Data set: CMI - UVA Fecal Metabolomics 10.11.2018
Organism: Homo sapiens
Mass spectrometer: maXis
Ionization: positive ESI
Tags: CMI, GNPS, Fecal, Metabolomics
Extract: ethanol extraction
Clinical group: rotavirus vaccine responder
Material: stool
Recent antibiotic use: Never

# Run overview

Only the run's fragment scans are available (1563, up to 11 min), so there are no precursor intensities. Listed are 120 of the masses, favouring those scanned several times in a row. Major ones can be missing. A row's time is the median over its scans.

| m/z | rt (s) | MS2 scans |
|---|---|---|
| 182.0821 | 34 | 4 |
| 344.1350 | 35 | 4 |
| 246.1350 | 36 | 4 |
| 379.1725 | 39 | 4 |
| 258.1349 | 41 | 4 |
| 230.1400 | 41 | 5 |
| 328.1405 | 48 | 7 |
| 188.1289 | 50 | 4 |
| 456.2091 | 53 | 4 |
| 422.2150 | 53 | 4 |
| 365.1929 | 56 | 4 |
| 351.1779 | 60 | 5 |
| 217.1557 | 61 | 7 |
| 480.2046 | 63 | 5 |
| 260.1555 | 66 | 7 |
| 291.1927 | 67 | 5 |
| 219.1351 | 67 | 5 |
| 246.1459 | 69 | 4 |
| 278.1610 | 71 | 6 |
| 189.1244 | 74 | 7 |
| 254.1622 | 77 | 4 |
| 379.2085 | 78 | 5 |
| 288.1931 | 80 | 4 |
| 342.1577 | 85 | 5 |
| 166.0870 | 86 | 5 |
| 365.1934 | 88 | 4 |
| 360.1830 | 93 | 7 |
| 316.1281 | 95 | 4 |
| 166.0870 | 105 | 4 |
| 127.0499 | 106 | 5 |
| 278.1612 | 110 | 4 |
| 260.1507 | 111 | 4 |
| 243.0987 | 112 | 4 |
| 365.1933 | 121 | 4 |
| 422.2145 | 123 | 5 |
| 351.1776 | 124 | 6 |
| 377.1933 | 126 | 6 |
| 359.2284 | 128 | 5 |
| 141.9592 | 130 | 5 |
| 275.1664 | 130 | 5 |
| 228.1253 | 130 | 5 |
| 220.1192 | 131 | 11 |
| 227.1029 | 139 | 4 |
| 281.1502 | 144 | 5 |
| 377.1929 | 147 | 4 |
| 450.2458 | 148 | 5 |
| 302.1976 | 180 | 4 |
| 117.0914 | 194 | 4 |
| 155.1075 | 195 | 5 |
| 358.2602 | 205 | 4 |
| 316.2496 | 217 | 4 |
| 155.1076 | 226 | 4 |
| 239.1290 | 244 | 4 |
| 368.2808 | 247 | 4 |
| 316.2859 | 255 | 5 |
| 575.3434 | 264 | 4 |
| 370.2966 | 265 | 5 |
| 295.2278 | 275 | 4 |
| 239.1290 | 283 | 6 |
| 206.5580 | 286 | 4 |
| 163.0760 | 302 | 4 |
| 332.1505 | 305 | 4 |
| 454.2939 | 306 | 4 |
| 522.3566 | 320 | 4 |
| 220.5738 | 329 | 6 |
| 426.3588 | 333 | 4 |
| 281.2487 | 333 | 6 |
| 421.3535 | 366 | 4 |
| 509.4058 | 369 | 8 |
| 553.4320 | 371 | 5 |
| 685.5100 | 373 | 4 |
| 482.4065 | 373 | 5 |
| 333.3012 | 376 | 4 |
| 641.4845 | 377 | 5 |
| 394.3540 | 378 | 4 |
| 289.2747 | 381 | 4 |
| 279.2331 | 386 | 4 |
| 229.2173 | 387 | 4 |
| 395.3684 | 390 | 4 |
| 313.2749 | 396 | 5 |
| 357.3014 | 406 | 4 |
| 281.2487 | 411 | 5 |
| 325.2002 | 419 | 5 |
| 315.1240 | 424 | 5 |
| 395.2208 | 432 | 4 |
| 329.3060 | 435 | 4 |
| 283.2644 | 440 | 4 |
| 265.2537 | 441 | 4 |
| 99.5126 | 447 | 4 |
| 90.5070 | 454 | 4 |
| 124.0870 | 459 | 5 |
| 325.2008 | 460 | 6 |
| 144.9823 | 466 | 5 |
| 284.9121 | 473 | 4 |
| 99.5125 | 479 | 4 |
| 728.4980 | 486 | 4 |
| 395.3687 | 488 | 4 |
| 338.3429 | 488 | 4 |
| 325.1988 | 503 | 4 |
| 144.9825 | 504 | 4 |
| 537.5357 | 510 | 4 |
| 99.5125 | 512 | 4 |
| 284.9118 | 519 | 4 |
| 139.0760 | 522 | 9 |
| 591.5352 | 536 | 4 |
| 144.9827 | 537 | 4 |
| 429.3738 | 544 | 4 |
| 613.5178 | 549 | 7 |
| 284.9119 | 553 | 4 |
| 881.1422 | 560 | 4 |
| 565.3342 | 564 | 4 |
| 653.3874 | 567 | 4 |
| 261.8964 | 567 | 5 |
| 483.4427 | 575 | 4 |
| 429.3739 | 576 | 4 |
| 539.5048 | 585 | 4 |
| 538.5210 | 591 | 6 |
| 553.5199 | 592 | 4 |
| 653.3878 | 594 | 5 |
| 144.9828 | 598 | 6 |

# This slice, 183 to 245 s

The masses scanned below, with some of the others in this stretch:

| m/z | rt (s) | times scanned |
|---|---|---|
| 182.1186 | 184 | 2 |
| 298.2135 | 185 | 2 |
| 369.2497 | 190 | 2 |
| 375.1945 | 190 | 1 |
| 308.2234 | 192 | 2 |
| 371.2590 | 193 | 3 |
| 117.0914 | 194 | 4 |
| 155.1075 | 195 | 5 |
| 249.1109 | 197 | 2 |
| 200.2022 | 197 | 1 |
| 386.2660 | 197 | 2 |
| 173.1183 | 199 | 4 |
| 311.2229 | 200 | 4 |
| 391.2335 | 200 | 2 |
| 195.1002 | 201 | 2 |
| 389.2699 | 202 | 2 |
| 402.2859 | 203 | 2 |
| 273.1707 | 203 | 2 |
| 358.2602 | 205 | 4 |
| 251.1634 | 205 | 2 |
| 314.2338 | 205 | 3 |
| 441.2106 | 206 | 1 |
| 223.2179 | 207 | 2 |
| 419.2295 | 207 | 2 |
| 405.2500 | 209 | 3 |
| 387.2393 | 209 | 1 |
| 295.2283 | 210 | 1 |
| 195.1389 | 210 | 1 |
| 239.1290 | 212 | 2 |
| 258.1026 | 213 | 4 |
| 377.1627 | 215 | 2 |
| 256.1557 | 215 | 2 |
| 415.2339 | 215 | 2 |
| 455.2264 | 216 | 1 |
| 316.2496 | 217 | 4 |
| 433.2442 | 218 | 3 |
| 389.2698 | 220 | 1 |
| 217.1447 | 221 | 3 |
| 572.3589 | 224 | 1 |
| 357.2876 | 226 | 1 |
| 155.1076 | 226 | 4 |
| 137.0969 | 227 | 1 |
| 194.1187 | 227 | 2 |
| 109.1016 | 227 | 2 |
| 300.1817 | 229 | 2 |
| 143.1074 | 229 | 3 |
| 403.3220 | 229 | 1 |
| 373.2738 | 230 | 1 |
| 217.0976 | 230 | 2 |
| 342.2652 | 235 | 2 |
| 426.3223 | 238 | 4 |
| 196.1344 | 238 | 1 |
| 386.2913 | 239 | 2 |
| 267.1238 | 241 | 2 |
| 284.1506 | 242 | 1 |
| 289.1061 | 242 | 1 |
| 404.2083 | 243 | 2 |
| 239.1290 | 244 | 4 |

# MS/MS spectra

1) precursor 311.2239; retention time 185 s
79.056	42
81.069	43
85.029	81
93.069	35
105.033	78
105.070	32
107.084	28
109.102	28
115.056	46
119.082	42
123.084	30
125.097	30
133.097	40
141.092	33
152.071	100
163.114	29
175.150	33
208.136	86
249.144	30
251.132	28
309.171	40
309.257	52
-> Ion formula probably C18H31O4+. A better scan would help confirm this. Much of the strong signal is not assigned to this ion.

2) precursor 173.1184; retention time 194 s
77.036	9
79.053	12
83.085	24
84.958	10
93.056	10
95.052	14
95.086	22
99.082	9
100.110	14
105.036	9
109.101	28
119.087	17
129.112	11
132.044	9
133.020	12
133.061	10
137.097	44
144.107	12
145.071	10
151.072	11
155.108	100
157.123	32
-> Ion C9H17O3+, likely [M+H]+ of C9H16O3; structure open.
Peak assignments:
m/z 83.085 C6H11+
m/z 93.056 C3H9O3+
m/z 95.086 C7H11+
m/z 109.101 C8H13+
m/z 119.087 C9H11+
m/z 137.097 C9H13O+
m/z 155.108 C9H15O2+

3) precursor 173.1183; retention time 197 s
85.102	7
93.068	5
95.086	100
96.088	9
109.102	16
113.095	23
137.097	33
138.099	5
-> Ion C9H17O3+, likely [M+H]+ of C9H16O3; structure open.
Possible structures for C9H16O3 [M+H]+ (probability):
0.19 Prelactone B, CC(C)C1OC(=O)CC(O)C1C
0.81 other
Peak assignments:
m/z 85.102 C6H13+
m/z 95.086 C7H11+
m/z 109.102 C8H13+
m/z 113.095 C7H13O+
m/z 137.097 C9H13O+

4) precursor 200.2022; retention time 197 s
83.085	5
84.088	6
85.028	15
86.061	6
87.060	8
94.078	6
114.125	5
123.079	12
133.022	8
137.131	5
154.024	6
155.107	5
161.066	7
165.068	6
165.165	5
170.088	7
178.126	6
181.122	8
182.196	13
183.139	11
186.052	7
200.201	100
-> Ion formula probably C12H26NO+.

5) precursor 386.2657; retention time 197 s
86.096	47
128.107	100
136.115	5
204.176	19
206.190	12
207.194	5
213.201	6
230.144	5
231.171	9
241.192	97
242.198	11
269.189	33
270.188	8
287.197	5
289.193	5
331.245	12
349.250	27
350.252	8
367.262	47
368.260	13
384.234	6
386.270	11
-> Ion formula probably C19H36N3O5+. A better scan would help confirm this.
Peak assignments:
m/z 86.096 C5H12N+
m/z 128.107 C7H14NO+
m/z 204.176 C14H22N+
m/z 206.190 C14H24N+
m/z 231.171 C11H23N2O3+
m/z 241.192 C13H25N2O2+
m/z 269.189 C17H23N3+•
m/z 287.197 C14H27N2O4+
m/z 289.193 C17H25N2O2+
m/z 386.270 C19H36N3O5+ precursor

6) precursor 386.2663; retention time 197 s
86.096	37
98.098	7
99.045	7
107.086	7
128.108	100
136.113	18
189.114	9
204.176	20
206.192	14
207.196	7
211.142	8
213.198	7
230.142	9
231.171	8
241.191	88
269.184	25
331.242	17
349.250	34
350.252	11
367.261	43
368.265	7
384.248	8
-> Ion formula probably C19H36N3O5+. A better scan would help confirm this.
Peak assignments:
m/z 86.096 C5H12N+
m/z 99.045 C5H7O2+
m/z 107.086 C8H11+
m/z 128.108 C7H14NO+
m/z 136.113 C9H14N+
m/z 189.114 C9H17O4+
m/z 204.176 C14H22N+
m/z 206.192 C14H24N+
m/z 213.198 C12H25N2O+
m/z 231.171 C11H23N2O3+
m/z 241.191 C13H25N2O2+

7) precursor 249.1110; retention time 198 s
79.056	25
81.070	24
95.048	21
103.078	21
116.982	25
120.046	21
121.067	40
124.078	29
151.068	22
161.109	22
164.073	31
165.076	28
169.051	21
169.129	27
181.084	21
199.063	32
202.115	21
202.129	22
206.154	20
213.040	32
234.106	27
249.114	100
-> Ion formula probably C12H18NaO4+. A better scan would help confirm this.

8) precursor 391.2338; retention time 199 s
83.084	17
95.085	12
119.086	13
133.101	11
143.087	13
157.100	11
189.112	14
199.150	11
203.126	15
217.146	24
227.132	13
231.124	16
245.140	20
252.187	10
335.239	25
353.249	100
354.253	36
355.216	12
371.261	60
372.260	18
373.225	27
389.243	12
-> Ion formula probably C19H35O8+. A better scan would help confirm this. Much of the strong signal is not assigned to this ion.

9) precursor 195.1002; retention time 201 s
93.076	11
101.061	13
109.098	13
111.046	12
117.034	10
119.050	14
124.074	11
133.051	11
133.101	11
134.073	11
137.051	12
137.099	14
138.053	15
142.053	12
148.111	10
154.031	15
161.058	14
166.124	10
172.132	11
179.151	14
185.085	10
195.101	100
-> Comes out with scan 2, and the two masses fit one molecule, C9H16O3, as [M+H]+ there and [M+Na]+ here. So this ion is probably C9H16NaO3+.

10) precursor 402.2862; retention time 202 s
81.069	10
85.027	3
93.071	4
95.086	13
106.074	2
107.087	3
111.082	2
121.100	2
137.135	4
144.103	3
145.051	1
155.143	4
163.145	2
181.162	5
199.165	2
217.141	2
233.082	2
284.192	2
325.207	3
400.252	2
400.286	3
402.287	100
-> Ion formula probably C21H40NO6+.
Peak assignments:
m/z 81.069 C6H9+
m/z 93.071 C7H9+
m/z 95.086 C7H11+
m/z 107.087 C8H11+
m/z 111.082 C7H11O+
m/z 144.103 C7H14NO2+
m/z 145.051 C6H9O4+
m/z 155.143 C10H19O+

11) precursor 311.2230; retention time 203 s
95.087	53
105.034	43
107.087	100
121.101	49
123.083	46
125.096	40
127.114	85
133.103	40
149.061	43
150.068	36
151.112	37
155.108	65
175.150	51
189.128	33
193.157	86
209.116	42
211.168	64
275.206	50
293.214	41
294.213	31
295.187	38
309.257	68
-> The ion is C18H31O4+. A better scan would help confirm this.

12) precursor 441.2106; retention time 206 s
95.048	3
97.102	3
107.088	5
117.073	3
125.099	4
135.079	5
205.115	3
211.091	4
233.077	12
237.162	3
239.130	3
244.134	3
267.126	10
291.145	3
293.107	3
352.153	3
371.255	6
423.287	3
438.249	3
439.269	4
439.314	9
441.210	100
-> The ion is C20H34NaO9+. This ion alone may not settle the call.

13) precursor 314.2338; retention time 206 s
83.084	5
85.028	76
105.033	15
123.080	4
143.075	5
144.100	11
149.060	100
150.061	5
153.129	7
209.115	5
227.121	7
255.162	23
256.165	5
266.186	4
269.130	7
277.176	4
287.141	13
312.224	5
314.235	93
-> The ion is C17H32NO4+. A better scan would help confirm this.
Peak assignments:
m/z 85.028 C4H5O2+
m/z 123.080 C8H11O+
m/z 149.060 C9H9O2+
m/z 153.129 C10H17O+
m/z 314.235 C17H32NO4+ precursor

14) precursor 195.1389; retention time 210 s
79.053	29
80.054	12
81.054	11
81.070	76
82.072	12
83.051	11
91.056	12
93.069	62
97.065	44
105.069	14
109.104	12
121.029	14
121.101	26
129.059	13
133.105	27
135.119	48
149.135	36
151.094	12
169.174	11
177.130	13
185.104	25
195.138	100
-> The ion is C12H19O2+.

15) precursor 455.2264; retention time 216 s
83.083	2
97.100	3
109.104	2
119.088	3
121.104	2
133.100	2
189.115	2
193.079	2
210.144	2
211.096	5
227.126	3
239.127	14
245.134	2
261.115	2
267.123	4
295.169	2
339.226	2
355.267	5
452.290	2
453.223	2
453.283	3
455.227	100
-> Ion formula probably C21H36NaO9+. A better scan would help confirm this.

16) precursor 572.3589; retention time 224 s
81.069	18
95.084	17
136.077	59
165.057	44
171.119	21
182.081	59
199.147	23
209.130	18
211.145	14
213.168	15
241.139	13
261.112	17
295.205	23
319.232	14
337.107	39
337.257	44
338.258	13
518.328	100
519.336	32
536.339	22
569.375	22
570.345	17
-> Likely Tyr-CA, CC(CCC(=O)NC(Cc1ccc(O)cc1)C(=O)O)C1CCC2C3C(O)CC4CC(O)CCC4(C)C3CC(O)C12C or a close isomer (C33H49NO7, [M+H]+). Likely class: Steroids and steroid derivatives.
Possible structures for C33H49NO7 [M+H]+ (probability):
0.22 Tyr-CA, CC(CCC(=O)NC(Cc1ccc(O)cc1)C(=O)O)C1CCC2C3C(O)CC4CC(O)CCC4(C)C3CC(O)C12C
0.78 other
Peak assignments:
m/z 81.069 C6H9+
m/z 136.077 C8H10NO+
m/z 165.057 C12H7N+•
m/z 182.081 C9H12NO3+
m/z 261.112 C15H17O4+
m/z 295.205 C21H27O+
m/z 319.232 C23H29N+•
m/z 518.328 C33H44NO4+
m/z 536.339 C33H46NO5+

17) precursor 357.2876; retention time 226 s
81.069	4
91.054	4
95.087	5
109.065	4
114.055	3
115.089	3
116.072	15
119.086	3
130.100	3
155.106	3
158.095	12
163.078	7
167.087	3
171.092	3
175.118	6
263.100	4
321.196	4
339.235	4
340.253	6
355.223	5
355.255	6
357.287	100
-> Fragments with one fitting formula: 119.086 C9H11+, 114.055 C5H8NO2+, 95.087 C7H11+, 91.054 C7H7+. Often a marker: 91.054 (benzyl or tropylium); isomers are possible.

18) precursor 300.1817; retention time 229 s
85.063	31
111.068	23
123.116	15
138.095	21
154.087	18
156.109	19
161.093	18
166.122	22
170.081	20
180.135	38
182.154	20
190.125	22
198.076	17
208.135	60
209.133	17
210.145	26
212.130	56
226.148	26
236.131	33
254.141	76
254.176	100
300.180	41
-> The ion is C15H26NO5+.

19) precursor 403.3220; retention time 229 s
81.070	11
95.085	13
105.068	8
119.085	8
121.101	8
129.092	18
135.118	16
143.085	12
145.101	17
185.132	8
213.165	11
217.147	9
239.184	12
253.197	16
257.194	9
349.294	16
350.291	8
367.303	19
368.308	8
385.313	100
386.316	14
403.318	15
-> Tentatively CC(CCC(O)CCO)C1CCC2C3C(O)CC4CC(O)CCC4(C)C3CC(O)C12C or a related isomer (C26H46O5, [M+H-2H2O]+). Likely class: Steroids and steroid derivatives.
Peak assignments:
m/z 81.070 C6H9+
m/z 119.085 C9H11+
m/z 121.101 C9H13+
m/z 129.092 C7H13O2+
m/z 135.118 C10H15+
m/z 143.085 C11H11+
m/z 145.101 C11H13+
m/z 185.132 C14H17+
m/z 213.165 C16H21+
m/z 385.313 C26H41O2+
m/z 403.318 C26H43O3+ precursor

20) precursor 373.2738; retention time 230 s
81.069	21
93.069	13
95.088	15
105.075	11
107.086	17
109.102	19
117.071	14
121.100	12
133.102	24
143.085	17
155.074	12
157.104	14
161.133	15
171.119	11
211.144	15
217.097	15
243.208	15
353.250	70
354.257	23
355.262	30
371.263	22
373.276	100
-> The ion is C24H37O3+.

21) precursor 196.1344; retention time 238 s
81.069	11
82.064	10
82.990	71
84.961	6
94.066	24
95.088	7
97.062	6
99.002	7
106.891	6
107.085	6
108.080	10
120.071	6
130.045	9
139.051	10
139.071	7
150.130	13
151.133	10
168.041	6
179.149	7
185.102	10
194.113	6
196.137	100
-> Neutral losses: CH2O2 to 150.130. Fragments with one fitting formula: 108.080 C7H10N+, 94.066 C6H8N+.

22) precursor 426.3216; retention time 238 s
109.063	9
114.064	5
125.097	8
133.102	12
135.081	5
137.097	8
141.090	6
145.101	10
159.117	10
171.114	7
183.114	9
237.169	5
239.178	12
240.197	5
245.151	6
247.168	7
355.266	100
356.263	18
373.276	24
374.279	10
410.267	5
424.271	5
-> Tentatively cholic acid, CC(CCC(=O)O)C1CCC2C3C(O)CC4CC(O)CCC4(C)C3CC(O)C12C or a related isomer (C24H40O5, [M+NH4]+). Likely class: Steroids and steroid derivatives.
Possible structures for C24H40O5 [M+NH4]+ (probability):
0.14 cholic acid, CC(CCC(=O)O)C1CCC2C3C(O)CC4CC(O)CCC4(C)C3CC(O)C12C
0.07 1beta,3alpha,7alpha-Trihydroxy-5beta-cholan-24-oic Acid, CC(CCC(=O)O)C1CCC2C3C(O)CC4CC(O)CC(O)C4(C)C3CCC12C
0.06 avicholic acid, CC(CCC(=O)O)C1C(O)CC2C3C(O)CC4CC(O)CCC4(C)C3CCC21C
0.73 other
Peak assignments:
m/z 125.097 C8H13O+
m/z 133.102 C10H13+
m/z 135.081 C9H11O+
m/z 137.097 C9H13O+
m/z 145.101 C11H13+
m/z 159.117 C12H15+
m/z 237.169 C11H25O5+
m/z 240.197 C14H26NO2+
m/z 355.266 C24H35O2+
m/z 373.276 C24H37O3+

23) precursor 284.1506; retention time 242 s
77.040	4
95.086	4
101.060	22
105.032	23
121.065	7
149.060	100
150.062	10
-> Ion formula probably C14H22NO5+. This ion alone may not settle the call.
Peak assignments:
m/z 95.086 C7H11+
m/z 101.060 C5H9O2+
m/z 121.065 C8H9O+
m/z 149.060 C9H9O2+

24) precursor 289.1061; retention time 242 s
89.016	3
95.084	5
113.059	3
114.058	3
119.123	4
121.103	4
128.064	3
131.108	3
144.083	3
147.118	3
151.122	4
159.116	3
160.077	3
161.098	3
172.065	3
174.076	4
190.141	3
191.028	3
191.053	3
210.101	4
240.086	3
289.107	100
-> Ion formula probably C14H18NaO5+.

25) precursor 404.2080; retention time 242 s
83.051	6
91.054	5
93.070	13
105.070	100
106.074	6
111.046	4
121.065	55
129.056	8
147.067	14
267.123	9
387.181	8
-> Ion C22H30NO6+, likely [M+NH4]+ of C22H26O6; structure open.
Possible structures for C22H26O6 [M+NH4]+ (probability):
0.47 Cc1ccc(C2OC3COC(c4ccc(C)cc4)OC3C(C(O)CO)O2)cc1
0.09 Cc1ccc(C2OCC(C(O)C(O)C3COC(c4ccc(C)cc4)O3)O2)cc1
0.04 Cc1ccccc1C1OC2COC(c3ccccc3C)OC2C(C(O)CO)O1
0.03 Cc1ccc(C2OCC(C3OC(c4ccc(C)cc4)OC3C(O)CO)O2)cc1
0.37 other
Peak assignments:
m/z 91.054 C7H7+
m/z 93.070 C7H9+
m/z 105.070 C8H9+
m/z 121.065 C8H9O+
m/z 129.056 C6H9O3+
m/z 267.123 C14H19O5+
m/z 387.181 C22H27O6+

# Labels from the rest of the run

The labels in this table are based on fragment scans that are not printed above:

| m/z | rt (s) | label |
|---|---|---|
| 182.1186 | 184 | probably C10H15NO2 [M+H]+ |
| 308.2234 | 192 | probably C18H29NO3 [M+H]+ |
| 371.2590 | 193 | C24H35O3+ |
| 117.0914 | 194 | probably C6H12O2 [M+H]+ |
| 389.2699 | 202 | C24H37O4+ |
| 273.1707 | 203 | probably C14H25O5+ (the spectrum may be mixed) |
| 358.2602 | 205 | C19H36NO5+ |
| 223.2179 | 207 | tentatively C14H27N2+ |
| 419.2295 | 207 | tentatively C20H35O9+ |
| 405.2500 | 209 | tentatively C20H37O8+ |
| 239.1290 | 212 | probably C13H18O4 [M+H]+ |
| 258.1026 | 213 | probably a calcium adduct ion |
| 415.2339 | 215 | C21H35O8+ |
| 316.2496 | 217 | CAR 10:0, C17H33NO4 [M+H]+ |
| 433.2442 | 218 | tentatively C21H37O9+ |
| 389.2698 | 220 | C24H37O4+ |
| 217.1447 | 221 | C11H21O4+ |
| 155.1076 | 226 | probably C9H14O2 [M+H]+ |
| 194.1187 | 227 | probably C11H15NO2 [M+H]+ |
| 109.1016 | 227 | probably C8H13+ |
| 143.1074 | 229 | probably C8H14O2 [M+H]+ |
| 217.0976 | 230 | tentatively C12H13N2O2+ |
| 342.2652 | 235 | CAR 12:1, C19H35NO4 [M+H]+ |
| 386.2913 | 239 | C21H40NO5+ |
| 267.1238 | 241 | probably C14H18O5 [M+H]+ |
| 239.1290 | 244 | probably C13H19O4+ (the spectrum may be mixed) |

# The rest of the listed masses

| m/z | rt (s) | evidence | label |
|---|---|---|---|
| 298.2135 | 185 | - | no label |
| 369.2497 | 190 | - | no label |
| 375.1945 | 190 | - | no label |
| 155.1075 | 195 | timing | probably [M+H-H2O]+ of the molecule that gives 173.1183 (C9H16O3) |
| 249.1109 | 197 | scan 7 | tentatively C12H18NaO4+ |
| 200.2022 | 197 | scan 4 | tentatively C12H26NO+ |
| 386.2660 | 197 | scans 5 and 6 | tentatively C19H36N3O5+ |
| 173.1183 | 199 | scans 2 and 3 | probably C9H16O3 [M+H]+ |
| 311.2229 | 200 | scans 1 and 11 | tentatively C18H31O4+ (the spectrum may be mixed) |
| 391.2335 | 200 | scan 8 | tentatively C19H35O8+ (the spectrum may be mixed) |
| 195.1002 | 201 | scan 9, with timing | probably [M+Na]+ of the molecule that gives 173.1183 (C9H16O3) |
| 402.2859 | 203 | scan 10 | tentatively C21H40NO6+ |
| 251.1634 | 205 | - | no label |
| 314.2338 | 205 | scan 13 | probably C17H32NO4+ |
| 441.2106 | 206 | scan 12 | probably C20H34NaO9+ |
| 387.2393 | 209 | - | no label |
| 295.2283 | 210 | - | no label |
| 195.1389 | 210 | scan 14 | probably C12H19O2+ |
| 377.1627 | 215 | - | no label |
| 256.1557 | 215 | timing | probably [M+NH4]+ of the molecule that gives 239.1290 (C13H18O4) |
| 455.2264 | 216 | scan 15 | tentatively C21H36NaO9+ |
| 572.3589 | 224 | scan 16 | likely Tyr-CA or an isomer, C33H49NO7 [M+H]+ |
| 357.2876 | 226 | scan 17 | no label |
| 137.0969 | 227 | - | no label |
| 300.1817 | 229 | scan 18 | probably C15H26NO5+ |
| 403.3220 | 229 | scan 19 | tentatively CC(CCC(O)CCO)C1CCC2C3C(O)CC4CC(O)CCC4(C)C3CC(O)C12C or an isomer, C26H46O5 [M+H-2H2O]+ |
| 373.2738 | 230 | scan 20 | probably C24H37O3+ |
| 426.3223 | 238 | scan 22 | tentatively cholic acid or an isomer, C24H40O5 [M+NH4]+ |
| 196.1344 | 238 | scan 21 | no label |
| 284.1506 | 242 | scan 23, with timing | probably [M+NH4]+ of the molecule that gives 267.1238 (C14H18O5) |
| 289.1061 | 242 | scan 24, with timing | probably [M+Na]+ of the molecule that gives 267.1238 (C14H18O5) |
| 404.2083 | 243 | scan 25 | probably C22H26O6 [M+NH4]+ |

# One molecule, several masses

- At 199 s, 3 masses probably come from one molecule, C9H16O3: 173.1183 [M+H]+, 195.1002 [M+Na]+ and 155.1075 [M+H-H2O]+.
- At 212 s, 2 masses probably come from one molecule, C13H18O4: 239.1290 [M+H]+ and 256.1557 [M+NH4]+.
- At 241 s, 3 masses probably come from one molecule, C14H18O5: 267.1238 [M+H]+, 289.1061 [M+Na]+ and 284.1506 [M+NH4]+.